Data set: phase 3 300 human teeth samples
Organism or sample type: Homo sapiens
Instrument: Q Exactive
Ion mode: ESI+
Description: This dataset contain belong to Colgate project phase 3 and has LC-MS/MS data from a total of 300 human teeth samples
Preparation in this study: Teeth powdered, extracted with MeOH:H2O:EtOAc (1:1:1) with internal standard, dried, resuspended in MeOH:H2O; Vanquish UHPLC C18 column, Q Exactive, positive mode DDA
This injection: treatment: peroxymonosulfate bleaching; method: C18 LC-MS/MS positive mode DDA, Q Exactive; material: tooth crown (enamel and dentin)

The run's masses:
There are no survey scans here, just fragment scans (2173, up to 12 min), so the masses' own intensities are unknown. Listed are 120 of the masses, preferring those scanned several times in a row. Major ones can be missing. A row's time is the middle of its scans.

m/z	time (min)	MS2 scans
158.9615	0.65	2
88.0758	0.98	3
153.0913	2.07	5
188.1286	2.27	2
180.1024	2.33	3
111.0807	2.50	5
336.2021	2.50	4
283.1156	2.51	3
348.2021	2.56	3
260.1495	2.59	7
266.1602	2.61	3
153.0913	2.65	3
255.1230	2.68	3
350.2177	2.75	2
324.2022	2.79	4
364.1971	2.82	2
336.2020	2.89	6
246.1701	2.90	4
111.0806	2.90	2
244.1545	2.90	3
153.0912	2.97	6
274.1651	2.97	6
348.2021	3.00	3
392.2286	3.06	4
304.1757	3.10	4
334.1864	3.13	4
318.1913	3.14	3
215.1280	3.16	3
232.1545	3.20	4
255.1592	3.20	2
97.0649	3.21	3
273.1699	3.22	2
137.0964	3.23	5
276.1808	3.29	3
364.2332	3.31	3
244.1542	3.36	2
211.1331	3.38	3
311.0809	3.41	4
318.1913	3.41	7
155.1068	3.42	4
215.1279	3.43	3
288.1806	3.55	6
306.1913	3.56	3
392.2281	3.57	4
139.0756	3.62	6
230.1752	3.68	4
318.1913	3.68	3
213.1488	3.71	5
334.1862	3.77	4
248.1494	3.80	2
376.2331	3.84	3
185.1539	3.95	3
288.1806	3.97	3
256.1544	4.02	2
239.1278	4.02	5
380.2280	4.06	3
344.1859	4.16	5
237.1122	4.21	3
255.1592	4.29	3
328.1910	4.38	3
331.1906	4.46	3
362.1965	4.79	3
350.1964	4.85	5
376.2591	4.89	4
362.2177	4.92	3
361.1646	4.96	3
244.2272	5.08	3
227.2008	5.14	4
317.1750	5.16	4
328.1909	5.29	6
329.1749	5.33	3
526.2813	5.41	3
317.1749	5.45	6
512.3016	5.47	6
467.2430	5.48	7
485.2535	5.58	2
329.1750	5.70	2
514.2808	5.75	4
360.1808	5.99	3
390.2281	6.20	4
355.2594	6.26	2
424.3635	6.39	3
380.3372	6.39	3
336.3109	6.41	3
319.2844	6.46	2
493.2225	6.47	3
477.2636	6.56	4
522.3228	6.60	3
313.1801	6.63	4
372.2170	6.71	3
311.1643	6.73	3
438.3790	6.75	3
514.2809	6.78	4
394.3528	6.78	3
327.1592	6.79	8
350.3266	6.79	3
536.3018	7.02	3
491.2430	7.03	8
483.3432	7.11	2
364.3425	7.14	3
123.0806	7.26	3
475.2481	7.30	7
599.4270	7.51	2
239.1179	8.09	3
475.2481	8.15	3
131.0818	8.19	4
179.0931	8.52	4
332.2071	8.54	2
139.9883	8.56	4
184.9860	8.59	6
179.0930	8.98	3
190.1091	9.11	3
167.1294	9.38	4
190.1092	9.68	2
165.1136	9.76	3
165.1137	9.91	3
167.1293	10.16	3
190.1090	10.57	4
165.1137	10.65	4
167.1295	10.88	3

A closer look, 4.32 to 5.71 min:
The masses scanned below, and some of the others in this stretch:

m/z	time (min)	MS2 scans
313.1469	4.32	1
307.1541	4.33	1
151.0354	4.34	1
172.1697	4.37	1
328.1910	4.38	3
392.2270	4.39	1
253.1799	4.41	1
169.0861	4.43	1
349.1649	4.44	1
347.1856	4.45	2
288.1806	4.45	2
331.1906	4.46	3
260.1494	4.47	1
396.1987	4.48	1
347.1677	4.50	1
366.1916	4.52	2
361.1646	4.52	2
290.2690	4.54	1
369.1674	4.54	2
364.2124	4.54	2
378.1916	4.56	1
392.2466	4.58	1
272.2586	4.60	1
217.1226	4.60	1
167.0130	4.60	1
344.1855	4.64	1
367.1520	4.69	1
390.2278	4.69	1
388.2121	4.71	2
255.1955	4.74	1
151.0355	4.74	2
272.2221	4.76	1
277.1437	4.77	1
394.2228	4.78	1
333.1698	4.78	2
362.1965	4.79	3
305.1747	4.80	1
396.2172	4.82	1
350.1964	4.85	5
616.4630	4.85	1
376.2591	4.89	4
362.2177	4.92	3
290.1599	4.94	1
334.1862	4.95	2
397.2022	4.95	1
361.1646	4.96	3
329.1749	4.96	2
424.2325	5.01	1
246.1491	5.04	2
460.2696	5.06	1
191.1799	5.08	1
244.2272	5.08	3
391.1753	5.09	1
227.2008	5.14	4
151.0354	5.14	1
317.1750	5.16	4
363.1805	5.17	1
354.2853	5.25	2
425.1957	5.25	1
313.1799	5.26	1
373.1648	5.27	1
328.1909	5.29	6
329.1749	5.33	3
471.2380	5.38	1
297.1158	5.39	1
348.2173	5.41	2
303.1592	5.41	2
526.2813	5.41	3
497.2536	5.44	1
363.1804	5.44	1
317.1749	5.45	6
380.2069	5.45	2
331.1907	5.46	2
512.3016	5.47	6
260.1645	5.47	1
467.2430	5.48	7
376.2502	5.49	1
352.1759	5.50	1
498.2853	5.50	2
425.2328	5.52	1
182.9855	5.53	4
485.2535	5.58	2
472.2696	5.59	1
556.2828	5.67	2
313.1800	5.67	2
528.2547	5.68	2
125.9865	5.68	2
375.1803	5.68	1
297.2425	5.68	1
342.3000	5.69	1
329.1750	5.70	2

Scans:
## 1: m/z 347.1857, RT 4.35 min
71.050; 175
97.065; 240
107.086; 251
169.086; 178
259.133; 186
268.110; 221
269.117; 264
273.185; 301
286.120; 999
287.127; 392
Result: Ion formula C20H27O5+; adduct and structure open.
Peak assignments:
  71.050: C4H7O+
  97.065: C6H9O+
  107.086: C8H11+
  169.086: C9H13O3+ (C11H14O2 lost)
  259.133: C16H19O3+ (C4H8O2 lost)
  268.110: C17H16O3+•
  269.117: C17H17O3+
  273.185: C18H25O2+ (C2H2O3 lost)
  286.120: C17H18O4+•

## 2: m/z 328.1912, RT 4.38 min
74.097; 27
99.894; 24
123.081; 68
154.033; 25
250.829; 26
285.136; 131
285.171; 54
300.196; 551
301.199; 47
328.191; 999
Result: Ion formula C20H26NO3+; adduct and structure open.
Peak assignments:
  74.097: C4H12N+
  285.136: C17H19NO3+•
  300.196: C19H26NO2+ (CO lost)
  328.191: C20H26NO3+ (precursor)

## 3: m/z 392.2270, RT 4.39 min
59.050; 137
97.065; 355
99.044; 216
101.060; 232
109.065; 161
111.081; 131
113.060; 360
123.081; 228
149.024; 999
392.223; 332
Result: Likely formula C18H30O8 ([M+NH4]+, ion C18H34NO8+).
Peak assignments:
  59.050: C3H7O+
  97.065: C6H9O+
  99.044: C5H7O2+
  101.060: C5H9O2+
  109.065: C7H9O+
  111.081: C7H11O+
  113.060: C6H9O2+
  149.024: C8H5O3+

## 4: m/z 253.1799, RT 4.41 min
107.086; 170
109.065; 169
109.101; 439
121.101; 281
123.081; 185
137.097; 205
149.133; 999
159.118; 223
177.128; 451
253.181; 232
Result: Likely formula C15H24O3 ([M+H]+, ion C15H25O3+).
Peak assignments:
  107.086: C8H11+ (C7H14O3 lost)
  109.065: C7H9O+ (C8H16O2 lost)
  109.101: C8H13+ (C7H12O3 lost)
  121.101: C9H13+ (C6H12O3 lost)
  137.097: C9H13O+ (C6H12O2 lost)
  149.133: C11H17+ (C4H8O3 lost)
  159.118: C12H15+
  177.128: C12H17O+ (C3H8O2 lost)
  253.181: C15H25O3+ (precursor)

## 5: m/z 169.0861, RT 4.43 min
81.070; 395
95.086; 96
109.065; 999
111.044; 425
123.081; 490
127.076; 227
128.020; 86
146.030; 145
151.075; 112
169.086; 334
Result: Ion formula C9H13O3+; adduct and structure open.
Peak assignments:
  81.070: C6H9+ (C3H4O3 lost)
  95.086: C7H11+ (C2H2O3 lost)
  109.065: C7H9O+ (C2H4O2 lost)
  111.044: C6H7O2+ (C3H6O lost)
  127.076: C7H11O2+ (C2H2O lost)
  151.075: C9H11O2+ (H2O lost)
  169.086: C9H13O3+ (precursor)

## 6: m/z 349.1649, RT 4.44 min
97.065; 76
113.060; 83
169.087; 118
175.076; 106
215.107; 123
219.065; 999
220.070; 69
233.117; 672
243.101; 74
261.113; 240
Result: Ion formula C19H25O6+; adduct and structure open.
Peak assignments:
  97.065: C6H9O+
  113.060: C6H9O2+
  169.087: C9H13O3+ (C10H12O3 lost)
  175.076: C11H11O2+ (C8H14O4 lost)
  215.107: C14H15O2+ (C5H10O4 lost)
  219.065: C12H11O4+ (C7H14O2 lost)
  233.117: C14H17O3+ (C5H8O3 lost)
  243.101: C15H15O3+ (C4H10O3 lost)
  261.113: C15H17O4+ (C4H8O2 lost)

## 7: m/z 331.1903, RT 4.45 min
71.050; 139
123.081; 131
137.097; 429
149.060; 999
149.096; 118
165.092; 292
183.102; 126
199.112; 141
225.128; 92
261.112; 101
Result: Ion formula C20H27O4+; adduct and structure open.
Peak assignments:
  71.050: C4H7O+
  137.097: C9H13O+ (C11H14O3 lost)
  149.060: C9H9O2+ (C11H18O2 lost)
  149.096: C10H13O+ (C10H14O3 lost)
  165.092: C10H13O2+ (C10H14O2 lost)
  183.102: C10H15O3+ (C10H12O lost)
  199.112: C14H15O+ (C6H12O3 lost)
  225.128: C16H17O+ (C4H10O3 lost)
  261.112: C15H17O4+ (C5H10 lost)

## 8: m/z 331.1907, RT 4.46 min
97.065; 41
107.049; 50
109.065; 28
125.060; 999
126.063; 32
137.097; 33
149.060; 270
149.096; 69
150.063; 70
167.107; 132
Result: Ion formula C20H27O4+; adduct and structure open.
Peak assignments:
  97.065: C6H9O+
  107.049: C7H7O+
  125.060: C7H9O2+
  149.060: C9H9O2+ (C11H18O2 lost)
  149.096: C10H13O+ (C10H14O3 lost)
  167.107: C10H15O2+ (C10H12O2 lost)

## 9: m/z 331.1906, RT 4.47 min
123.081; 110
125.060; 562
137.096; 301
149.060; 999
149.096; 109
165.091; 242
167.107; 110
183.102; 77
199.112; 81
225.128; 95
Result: Ion formula C20H27O4+; adduct and structure open.
Peak assignments:
  125.060: C7H9O2+
  137.096: C9H13O+ (C11H14O3 lost)
  149.060: C9H9O2+ (C11H18O2 lost)
  149.096: C10H13O+ (C10H14O3 lost)
  165.091: C10H13O2+ (C10H14O2 lost)
  167.107: C10H15O2+ (C10H12O2 lost)
  183.102: C10H15O3+ (C10H12O lost)
  199.112: C14H15O+ (C6H12O3 lost)
  225.128: C16H17O+ (C4H10O3 lost)

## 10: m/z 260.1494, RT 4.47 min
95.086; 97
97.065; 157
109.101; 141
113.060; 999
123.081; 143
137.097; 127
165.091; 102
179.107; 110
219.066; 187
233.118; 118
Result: Likely formula C12H18O5 ([M+NH4]+, ion C12H22NO5+).
Peak assignments:
  95.086: C7H11+ (C5H11NO5 lost)
  97.065: C6H9O+ (C6H13NO4 lost)
  109.101: C8H13+ (C4H9NO5 lost)
  113.060: C6H9O2+ (C6H13NO3 lost)
  137.097: C9H13O+ (C3H9NO4 lost)
  165.091: C10H13O2+
  179.107: C11H15O2+

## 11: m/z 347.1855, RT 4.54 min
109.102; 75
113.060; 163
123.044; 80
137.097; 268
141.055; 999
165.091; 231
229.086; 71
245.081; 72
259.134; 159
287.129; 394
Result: Ion formula C20H27O5+; adduct and structure open.
Peak assignments:
  109.102: C8H13+
  113.060: C6H9O2+
  123.044: C7H7O2+
  137.097: C9H13O+
  141.055: C7H9O3+
  165.091: C10H13O2+ (C10H14O3 lost)
  229.086: C14H13O3+ (C6H14O2 lost)
  245.081: C14H13O4+ (C6H14O lost)
  259.134: C16H19O3+ (C4H8O2 lost)
  287.129: C17H19O4+ (C3H8O lost)

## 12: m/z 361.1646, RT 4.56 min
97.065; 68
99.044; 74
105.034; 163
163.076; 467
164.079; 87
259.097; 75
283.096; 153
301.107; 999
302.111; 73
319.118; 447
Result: Ion formula C20H25O6+; adduct and structure open.
Peak assignments:
  97.065: C6H9O+
  99.044: C5H7O2+
  105.034: C7H5O+
  163.076: C10H11O2+ (C10H14O4 lost)
  259.097: C15H15O4+ (C5H10O2 lost)
  283.096: C17H15O4+
  301.107: C17H17O5+ (C3H8O lost)
  319.118: C17H19O6+ (C3H6 lost)

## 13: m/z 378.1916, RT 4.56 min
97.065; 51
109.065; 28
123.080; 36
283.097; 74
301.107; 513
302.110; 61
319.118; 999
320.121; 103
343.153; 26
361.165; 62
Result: Likely formula C20H24O6 ([M+NH4]+, ion C20H28NO6+).
Peak assignments:
  97.065: C6H9O+
  283.097: C17H15O4+
  301.107: C17H17O5+
  319.118: C17H19O6+ (C3H9N lost)
  361.165: C20H25O6+ (NH3 lost)

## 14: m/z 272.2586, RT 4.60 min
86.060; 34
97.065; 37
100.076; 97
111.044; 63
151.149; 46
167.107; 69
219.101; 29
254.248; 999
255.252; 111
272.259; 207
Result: Likely formula C16H33NO2 ([M+H]+, ion C16H34NO2+).
Structure candidates for C16H33NO2 [M+H]+, most likely first:
  CCCCCCCCCCCCN1CCOC(O)C1 (in silico), p=0.11
  other, p=0.89
Peak assignments:
  100.076: C5H10NO+ (C11H24O lost)
  254.248: C16H32NO+ (H2O lost)
  272.259: C16H34NO2+ (precursor)

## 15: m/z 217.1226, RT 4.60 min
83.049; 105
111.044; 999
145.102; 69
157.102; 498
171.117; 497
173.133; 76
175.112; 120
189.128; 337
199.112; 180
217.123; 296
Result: Ion formula C14H17O2+; adduct and structure open.
Peak assignments:
  83.049: C5H7O+ (C9H10O lost)
  111.044: C6H7O2+ (C8H10 lost)
  145.102: C11H13+ (C3H4O2 lost)
  157.102: C12H13+ (C2H4O2 lost)
  171.117: C13H15+ (CH2O2 lost)
  173.133: C13H17+ (CO2 lost)
  175.112: C12H15O+ (C2H2O lost)
  189.128: C13H17O+ (CO lost)
  199.112: C14H15O+ (H2O lost)
  217.123: C14H17O2+ (precursor)

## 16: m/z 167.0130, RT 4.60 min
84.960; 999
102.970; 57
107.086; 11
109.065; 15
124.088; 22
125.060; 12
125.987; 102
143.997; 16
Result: Likely inorganic or metal-containing ion.

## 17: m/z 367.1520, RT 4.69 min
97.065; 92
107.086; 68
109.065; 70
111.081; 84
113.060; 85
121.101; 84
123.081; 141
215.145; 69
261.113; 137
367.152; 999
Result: Tentative composition C20H24NaO5+.
Structure candidates for C20H24O5 [M+Na]+, most likely first:
  CCCCC(=O)OCC(C)(C)CC1=C(O)c2ccccc2C(=O)C1=O, p=0.13
  CCC(C)C(=O)OCC(C)(C)CC1=C(O)c2ccccc2C(=O)C1=O, p=0.06
  other, p=0.81
Peak assignments:
  97.065: C6H9O+
  107.086: C8H11+
  109.065: C7H9O+
  111.081: C7H11O+
  113.060: C6H9O2+
  121.101: C9H13+
  261.113: C15H17O4+ (C5H7NaO lost)
  367.152: C20H24NaO5+ (precursor)

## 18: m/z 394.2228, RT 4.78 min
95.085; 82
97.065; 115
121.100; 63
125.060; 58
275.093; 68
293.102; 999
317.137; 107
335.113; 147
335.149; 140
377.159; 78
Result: Likely formula C21H28O6 ([M+NH4]+, ion C21H32NO6+).
Structure candidates for C21H28O6 [M+NH4]+, most likely first:
  CC(C)OC(=O)C1C(=O)CC(C)(O)C(C(=O)OC(C)C)C1c1ccccc1, p=0.06
  CC(C)OC(=O)C1(C(=O)OC(C)C)CC2(COC(c3ccccc3)OC2)C1, p=0.04
  other, p=0.90
Peak assignments:
  95.085: C7H11+
  97.065: C6H9O+
  125.060: C7H9O2+
  293.102: C15H17O6+ (C6H15N lost)
  317.137: C18H21O5+
  335.149: C18H23O6+ (C3H9N lost)

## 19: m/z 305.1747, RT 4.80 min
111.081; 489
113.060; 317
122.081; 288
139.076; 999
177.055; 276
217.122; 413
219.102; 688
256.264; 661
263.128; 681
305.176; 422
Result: Likely formula C18H24O4 ([M+H]+, ion C18H25O4+).
Peak assignments:
  111.081: C7H11O+ (C11H14O3 lost)
  113.060: C6H9O2+ (C12H16O2 lost)
  139.076: C8H11O2+ (C10H14O2 lost)
  177.055: C10H9O3+ (C8H16O lost)
  217.122: C14H17O2+ (C4H8O2 lost)
  219.102: C13H15O3+ (C5H10O lost)
  263.128: C15H19O4+ (C3H6 lost)
  305.176: C18H25O4+ (precursor)

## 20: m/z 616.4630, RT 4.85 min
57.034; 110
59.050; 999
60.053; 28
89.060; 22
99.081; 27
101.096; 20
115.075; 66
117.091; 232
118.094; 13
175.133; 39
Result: [M+NH4]+ of C30H62O11, probably PPG (10), CC(O)COC(C)COC(C)COC(C)COC(C)COC(C)COC(C)COC(C)COC(C)COC(C)CO. Likely class: Organooxygen compounds.
Structure candidates for C30H62O11 [M+NH4]+, most likely first:
  PPG (10), CC(O)COC(C)COC(C)COC(C)COC(C)COC(C)COC(C)COC(C)COC(C)COC(C)CO, p=0.81
  CC(O)COC(C)COC(C)COC(C)COC(C)COCC(C)OCC(C)OCC(C)OCC(C)OCC(C)O, p=0.06
  other, p=0.13
Peak assignments:
  57.034: C3H5O+
  59.050: C3H7O+
  115.075: C6H11O2+
  117.091: C6H13O2+

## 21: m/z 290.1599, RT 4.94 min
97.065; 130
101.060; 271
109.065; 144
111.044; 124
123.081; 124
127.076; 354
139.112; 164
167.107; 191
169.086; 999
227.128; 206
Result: Likely formula C13H20O6 ([M+NH4]+, ion C13H24NO6+).
Structure candidates for C13H20O6 [M+NH4]+, most likely first:
  6,8-dioxotridecanedioic acid, O=C(O)CCCCC(=O)CC(=O)CCCCC(=O)O, p=0.05
  CCC1CC(=O)OC(C)CC(=O)OC(C)CC(=O)O1, p=0.03
  CC(C)(CC(=O)CC(=O)CC(C)(C)C(=O)O)C(=O)O (in silico), p=0.03
  other, p=0.89
Peak assignments:
  97.065: C6H9O+ (C7H15NO5 lost)
  101.060: C5H9O2+ (C8H15NO4 lost)
  109.065: C7H9O+ (C6H15NO5 lost)
  111.044: C6H7O2+ (C7H17NO4 lost)
  127.076: C7H11O2+ (C6H13NO4 lost)
  139.112: C9H15O+ (C4H9NO5 lost)
  167.107: C10H15O2+ (C3H9NO4 lost)
  169.086: C9H13O3+ (C4H11NO3 lost)
  227.128: C12H19O4+ (CH5NO2 lost)

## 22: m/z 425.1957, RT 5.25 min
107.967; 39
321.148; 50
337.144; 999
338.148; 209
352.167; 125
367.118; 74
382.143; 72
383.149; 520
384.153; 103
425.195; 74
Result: Tentative composition C25H29O6+.
Peak assignments:
  321.148: C21H21O3+ (C4H8O3 lost)
  337.144: C21H21O4+ (C4H8O2 lost)
  352.167: C22H24O4+•
  367.118: C21H19O6+ (C4H10 lost)
  383.149: C22H23O6+ (C3H6 lost)
  425.195: C25H29O6+ (precursor)

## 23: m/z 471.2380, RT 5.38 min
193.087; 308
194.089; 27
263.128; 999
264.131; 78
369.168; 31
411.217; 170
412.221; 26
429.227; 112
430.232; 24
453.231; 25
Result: Tentative composition C27H35O7+.
Peak assignments:
  193.087: C11H13O3+
  263.128: C15H19O4+
  411.217: C25H31O5+ (C2H4O2 lost)
  429.227: C25H33O6+ (C2H2O lost)

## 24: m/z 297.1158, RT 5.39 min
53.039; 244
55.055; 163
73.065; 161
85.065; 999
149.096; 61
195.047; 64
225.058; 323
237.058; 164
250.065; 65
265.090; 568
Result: Tentative composition C15H21O4S+.
Peak assignments:
  53.039: C4H5+
  55.055: C4H7+
  73.065: C4H9O+
  85.065: C5H9O+
  149.096: C10H13O+ (C5H8O3S lost)
  195.047: C10H11O2S+ (C5H10O2 lost)
  225.058: C11H13O3S+ (C4H8O lost)
  237.058: C12H13O3S+ (C3H8O lost)
  265.090: C14H17O3S+ (CH4O lost)

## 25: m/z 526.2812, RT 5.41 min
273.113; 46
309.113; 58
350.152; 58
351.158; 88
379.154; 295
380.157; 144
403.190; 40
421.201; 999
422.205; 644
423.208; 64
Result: Tentative composition C30H40NO7+. Another ion of the same compound would help confirm this.
Peak assignments:
  273.113: C16H17O4+
  309.113: C19H17O4+
  379.154: C23H23O5+ (C7H17NO2 lost)
  421.201: C26H29O5+ (C4H11NO2 lost)

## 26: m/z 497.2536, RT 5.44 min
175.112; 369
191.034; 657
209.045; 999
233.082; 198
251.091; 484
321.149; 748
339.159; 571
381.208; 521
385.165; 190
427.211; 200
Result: Tentative composition C29H37O7+.
Peak assignments:
  175.112: C12H15O+
  191.034: C10H7O4+
  209.045: C10H9O5+
  233.082: C13H13O4+
  251.091: C13H15O5+
  321.149: C21H21O3+ (C8H16O4 lost)
  339.159: C21H23O4+ (C8H14O3 lost)
  381.208: C24H29O4+ (C5H8O3 lost)
  385.165: C22H25O6+ (C7H12O lost)
  427.211: C25H31O6+ (C4H6O lost)

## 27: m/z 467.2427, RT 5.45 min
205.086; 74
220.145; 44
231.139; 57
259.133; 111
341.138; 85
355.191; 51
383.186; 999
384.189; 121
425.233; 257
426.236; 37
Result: Tentative composition C28H35O6+.
Peak assignments:
  205.086: C12H13O3+
  231.139: C15H19O2+
  259.133: C16H19O3+
  341.138: C20H21O5+ (C8H14O lost)
  355.191: C22H27O4+ (C6H8O2 lost)
  383.186: C23H27O5+ (C5H8O lost)
  425.233: C26H33O5+ (C2H2O lost)

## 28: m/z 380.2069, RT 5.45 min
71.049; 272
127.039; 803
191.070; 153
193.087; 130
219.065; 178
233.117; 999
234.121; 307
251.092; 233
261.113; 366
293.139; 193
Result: Likely formula C20H26O6 ([M+NH4]+, ion C20H30NO6+).
Peak assignments:
  71.049: C4H7O+
  127.039: C6H7O3+
  191.070: C11H11O3+ (C9H19NO3 lost)
  193.087: C11H13O3+ (C9H17NO3 lost)
  219.065: C12H11O4+ (C8H19NO2 lost)
  233.117: C14H17O3+ (C6H13NO3 lost)
  251.092: C13H15O5+ (C7H15NO lost)
  261.113: C15H17O4+ (C5H13NO2 lost)
  293.139: C16H21O5+ (C4H9NO lost)

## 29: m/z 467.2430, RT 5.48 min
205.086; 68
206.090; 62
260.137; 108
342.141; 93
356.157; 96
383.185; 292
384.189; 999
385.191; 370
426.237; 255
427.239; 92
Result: Tentative composition C28H35O6+. This scan alone may not settle the call. Some main peaks are unassigned, so the spectrum may be mixed.

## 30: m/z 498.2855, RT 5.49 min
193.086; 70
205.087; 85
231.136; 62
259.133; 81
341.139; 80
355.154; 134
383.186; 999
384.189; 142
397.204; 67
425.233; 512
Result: Tentative composition C29H40NO6+.
Peak assignments:
  193.086: C11H13O3+
  205.087: C12H13O3+
  259.133: C16H19O3+
  341.139: C20H21O5+ (C9H19NO lost)
  355.154: C21H23O5+ (C8H17NO lost)
  383.186: C23H27O5+ (C6H13NO lost)
  425.233: C26H33O5+ (C3H7NO lost)

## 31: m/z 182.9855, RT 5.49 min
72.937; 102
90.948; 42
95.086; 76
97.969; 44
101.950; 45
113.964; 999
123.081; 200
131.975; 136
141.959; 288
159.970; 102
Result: Likely inorganic or metal-containing ion.

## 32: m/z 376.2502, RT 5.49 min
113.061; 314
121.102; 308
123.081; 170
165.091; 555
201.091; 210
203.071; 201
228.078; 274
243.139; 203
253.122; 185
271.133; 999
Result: Fragments with one fitting formula: 121.102 C9H13+, 113.061 C6H9O2+. Candidate ion formulas, none certain: C22H34NO4+ 0.15.

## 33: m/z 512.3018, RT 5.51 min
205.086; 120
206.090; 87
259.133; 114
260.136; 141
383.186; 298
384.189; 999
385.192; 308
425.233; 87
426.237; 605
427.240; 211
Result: Tentative composition C30H42NO6+. This scan alone may not settle the call.

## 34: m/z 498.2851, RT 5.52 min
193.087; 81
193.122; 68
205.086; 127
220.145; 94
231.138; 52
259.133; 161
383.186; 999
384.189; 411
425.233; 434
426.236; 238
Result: Tentative composition C29H40NO6+.
Peak assignments:
  193.087: C11H13O3+
  193.122: C12H17O2+
  205.086: C12H13O3+
  231.138: C15H19O2+
  259.133: C16H19O3+
  383.186: C23H27O5+ (C6H13NO lost)
  425.233: C26H33O5+ (C3H7NO lost)

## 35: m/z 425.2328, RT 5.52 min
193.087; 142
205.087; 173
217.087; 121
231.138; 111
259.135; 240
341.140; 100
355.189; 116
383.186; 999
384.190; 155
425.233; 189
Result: Tentative composition C26H33O5+.
Peak assignments:
  193.087: C11H13O3+
  205.087: C12H13O3+
  217.087: C13H13O3+
  231.138: C15H19O2+ (C11H14O3 lost)
  259.135: C16H19O3+ (C10H14O2 lost)
  341.140: C20H21O5+ (C6H12 lost)
  383.186: C23H27O5+ (C3H6 lost)
  425.233: C26H33O5+ (precursor)

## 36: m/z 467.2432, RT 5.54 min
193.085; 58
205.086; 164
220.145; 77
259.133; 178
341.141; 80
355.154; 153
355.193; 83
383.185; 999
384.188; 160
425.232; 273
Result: Tentative composition C28H35O6+.
Peak assignments:
  193.085: C11H13O3+
  205.086: C12H13O3+
  259.133: C16H19O3+
  341.141: C20H21O5+ (C8H14O lost)
  355.154: C21H23O5+ (C7H12O lost)
  383.185: C23H27O5+ (C5H8O lost)
  425.232: C26H33O5+ (C2H2O lost)

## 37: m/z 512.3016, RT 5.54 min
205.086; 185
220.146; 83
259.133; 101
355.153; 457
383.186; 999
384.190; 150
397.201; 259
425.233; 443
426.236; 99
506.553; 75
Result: Tentative composition C30H42NO6+.
Peak assignments:
  205.086: C12H13O3+
  259.133: C16H19O3+
  355.153: C21H23O5+ (C9H19NO lost)
  383.186: C23H27O5+ (C7H15NO lost)
  397.201: C24H29O5+ (C6H13NO lost)
  425.233: C26H33O5+ (C4H9NO lost)

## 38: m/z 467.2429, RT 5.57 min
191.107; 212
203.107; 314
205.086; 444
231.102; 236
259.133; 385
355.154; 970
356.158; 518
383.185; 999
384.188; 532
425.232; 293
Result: Likely formula C28H34O6 ([M+H]+, ion C28H35O6+).
Peak assignments:
  191.107: C12H15O2+
  203.107: C13H15O2+
  205.086: C12H13O3+
  231.102: C14H15O3+
  259.133: C16H19O3+
  355.154: C21H23O5+ (C7H12O lost)
  383.185: C23H27O5+ (C5H8O lost)
  425.232: C26H33O5+ (C2H2O lost)

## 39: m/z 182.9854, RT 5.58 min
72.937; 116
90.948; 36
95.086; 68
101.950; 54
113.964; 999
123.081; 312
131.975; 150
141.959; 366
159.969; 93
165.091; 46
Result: Likely inorganic or metal-containing ion.

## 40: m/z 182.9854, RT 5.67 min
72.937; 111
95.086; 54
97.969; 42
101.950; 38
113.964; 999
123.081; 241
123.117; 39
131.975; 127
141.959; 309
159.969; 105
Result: Likely inorganic or metal-containing ion.

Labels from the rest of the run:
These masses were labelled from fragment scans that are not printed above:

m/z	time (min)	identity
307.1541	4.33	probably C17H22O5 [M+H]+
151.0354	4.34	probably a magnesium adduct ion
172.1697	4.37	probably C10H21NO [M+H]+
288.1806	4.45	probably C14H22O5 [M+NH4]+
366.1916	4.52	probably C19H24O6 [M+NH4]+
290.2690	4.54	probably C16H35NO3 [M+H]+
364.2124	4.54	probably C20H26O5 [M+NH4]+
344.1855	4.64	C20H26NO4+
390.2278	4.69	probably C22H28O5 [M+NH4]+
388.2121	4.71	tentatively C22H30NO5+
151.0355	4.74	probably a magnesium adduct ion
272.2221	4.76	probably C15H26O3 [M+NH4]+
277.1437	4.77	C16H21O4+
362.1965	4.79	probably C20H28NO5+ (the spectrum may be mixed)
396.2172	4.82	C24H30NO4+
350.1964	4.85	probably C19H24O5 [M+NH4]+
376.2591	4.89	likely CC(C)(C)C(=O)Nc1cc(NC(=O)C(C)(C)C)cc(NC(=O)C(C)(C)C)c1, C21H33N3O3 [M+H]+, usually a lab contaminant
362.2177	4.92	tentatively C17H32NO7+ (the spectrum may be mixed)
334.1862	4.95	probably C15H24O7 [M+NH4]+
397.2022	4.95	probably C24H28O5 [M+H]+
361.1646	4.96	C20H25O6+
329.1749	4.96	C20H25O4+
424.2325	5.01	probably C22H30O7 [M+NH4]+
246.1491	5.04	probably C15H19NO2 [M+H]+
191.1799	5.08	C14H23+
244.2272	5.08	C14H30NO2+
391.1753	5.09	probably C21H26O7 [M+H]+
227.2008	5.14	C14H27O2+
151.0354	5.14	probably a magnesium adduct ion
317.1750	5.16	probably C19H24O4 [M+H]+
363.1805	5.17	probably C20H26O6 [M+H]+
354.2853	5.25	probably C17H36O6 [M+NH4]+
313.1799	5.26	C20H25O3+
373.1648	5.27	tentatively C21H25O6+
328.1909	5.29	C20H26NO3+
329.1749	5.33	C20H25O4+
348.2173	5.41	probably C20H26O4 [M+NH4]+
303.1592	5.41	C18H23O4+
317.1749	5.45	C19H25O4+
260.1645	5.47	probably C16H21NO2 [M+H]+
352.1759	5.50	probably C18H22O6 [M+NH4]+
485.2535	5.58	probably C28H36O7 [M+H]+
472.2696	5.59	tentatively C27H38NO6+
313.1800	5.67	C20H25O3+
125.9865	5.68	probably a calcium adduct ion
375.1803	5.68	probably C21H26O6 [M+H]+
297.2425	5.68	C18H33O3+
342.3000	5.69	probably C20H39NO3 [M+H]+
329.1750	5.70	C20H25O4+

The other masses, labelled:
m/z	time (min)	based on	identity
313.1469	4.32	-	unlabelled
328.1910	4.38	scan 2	C20H26NO3+
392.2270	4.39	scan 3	probably C18H30O8 [M+NH4]+
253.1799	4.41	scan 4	probably C15H24O3 [M+H]+
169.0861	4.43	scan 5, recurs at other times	C9H13O3+ (perhaps background, or a peak's tail)
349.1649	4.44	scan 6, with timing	probably [M+H]+ of the molecule that gives 366.1916 (C19H24O6)
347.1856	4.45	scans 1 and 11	C20H27O5+
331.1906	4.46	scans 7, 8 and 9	C20H27O4+
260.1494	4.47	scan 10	probably C12H18O5 [M+NH4]+
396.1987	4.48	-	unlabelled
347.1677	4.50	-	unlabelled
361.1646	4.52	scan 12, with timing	probably [M+H]+ of the molecule that gives 378.1916 (C20H24O6)
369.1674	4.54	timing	probably [M+Na]+ of the molecule that gives 364.2124 (C20H26O5)
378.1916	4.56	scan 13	probably C20H24O6 [M+NH4]+
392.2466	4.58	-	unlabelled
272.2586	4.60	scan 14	probably C16H33NO2 [M+H]+
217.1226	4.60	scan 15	C14H17O2+
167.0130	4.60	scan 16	probably an inorganic or metal-containing ion
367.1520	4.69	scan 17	tentatively C20H24NaO5+
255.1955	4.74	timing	probably [M+H]+ of the molecule that gives 272.2221 (C15H26O3)
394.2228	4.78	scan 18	probably C21H28O6 [M+NH4]+
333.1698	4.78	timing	probably [M+H]+ of the molecule that gives 350.1964 (C19H24O5)
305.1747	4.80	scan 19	probably C18H24O4 [M+H]+
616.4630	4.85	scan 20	likely PPG (10), C30H62O11 [M+NH4]+, usually a lab contaminant
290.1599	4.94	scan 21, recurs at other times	probably C13H20O6 [M+NH4]+ (perhaps background, or a peak's tail)
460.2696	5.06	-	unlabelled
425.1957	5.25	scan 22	tentatively C25H29O6+
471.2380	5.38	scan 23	tentatively C27H35O7+
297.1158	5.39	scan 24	tentatively C15H21O4S+
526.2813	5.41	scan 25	tentatively C30H40NO7+
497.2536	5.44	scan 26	tentatively C29H37O7+
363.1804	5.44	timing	probably [M+H]+ of the molecule that gives 380.2069 (C20H26O6)
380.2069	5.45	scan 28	probably C20H26O6 [M+NH4]+
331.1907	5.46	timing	probably [M+H]+ of the molecule that gives 348.2173 (C20H26O4)
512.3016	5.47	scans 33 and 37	tentatively C30H42NO6+
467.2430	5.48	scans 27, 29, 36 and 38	probably C28H34O6 [M+H]+
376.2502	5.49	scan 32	unlabelled
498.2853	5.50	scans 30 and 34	tentatively C29H40NO6+
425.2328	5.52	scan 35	tentatively C26H33O5+
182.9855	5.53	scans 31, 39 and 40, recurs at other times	probably an inorganic or metal-containing ion (perhaps background, or a peak's tail)
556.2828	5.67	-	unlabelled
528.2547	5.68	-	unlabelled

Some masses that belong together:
- At 4.52 min, 2 masses probably come from one molecule, C19H24O6: 366.1916 [M+NH4]+ and 349.1649 [M+H]+.
- At 4.54 min, 2 masses probably come from one molecule, C20H26O5: 364.2124 [M+NH4]+ and 369.1674 [M+Na]+.
- At 4.56 min, 2 masses probably come from one molecule, C20H24O6: 378.1916 [M+NH4]+ and 361.1646 [M+H]+.
- At 4.76 min, 2 masses probably come from one molecule, C15H26O3: 272.2221 [M+NH4]+ and 255.1955 [M+H]+.
- At 4.85 min, 2 masses probably come from one molecule, C19H24O5: 350.1964 [M+NH4]+ and 333.1698 [M+H]+.
- At 5.41 min, 2 masses probably come from one molecule, C20H26O4: 348.2173 [M+NH4]+ and 331.1907 [M+H]+.
- At 5.45 min, 2 masses probably come from one molecule, C20H26O6: 380.2069 [M+NH4]+ and 363.1804 [M+H]+.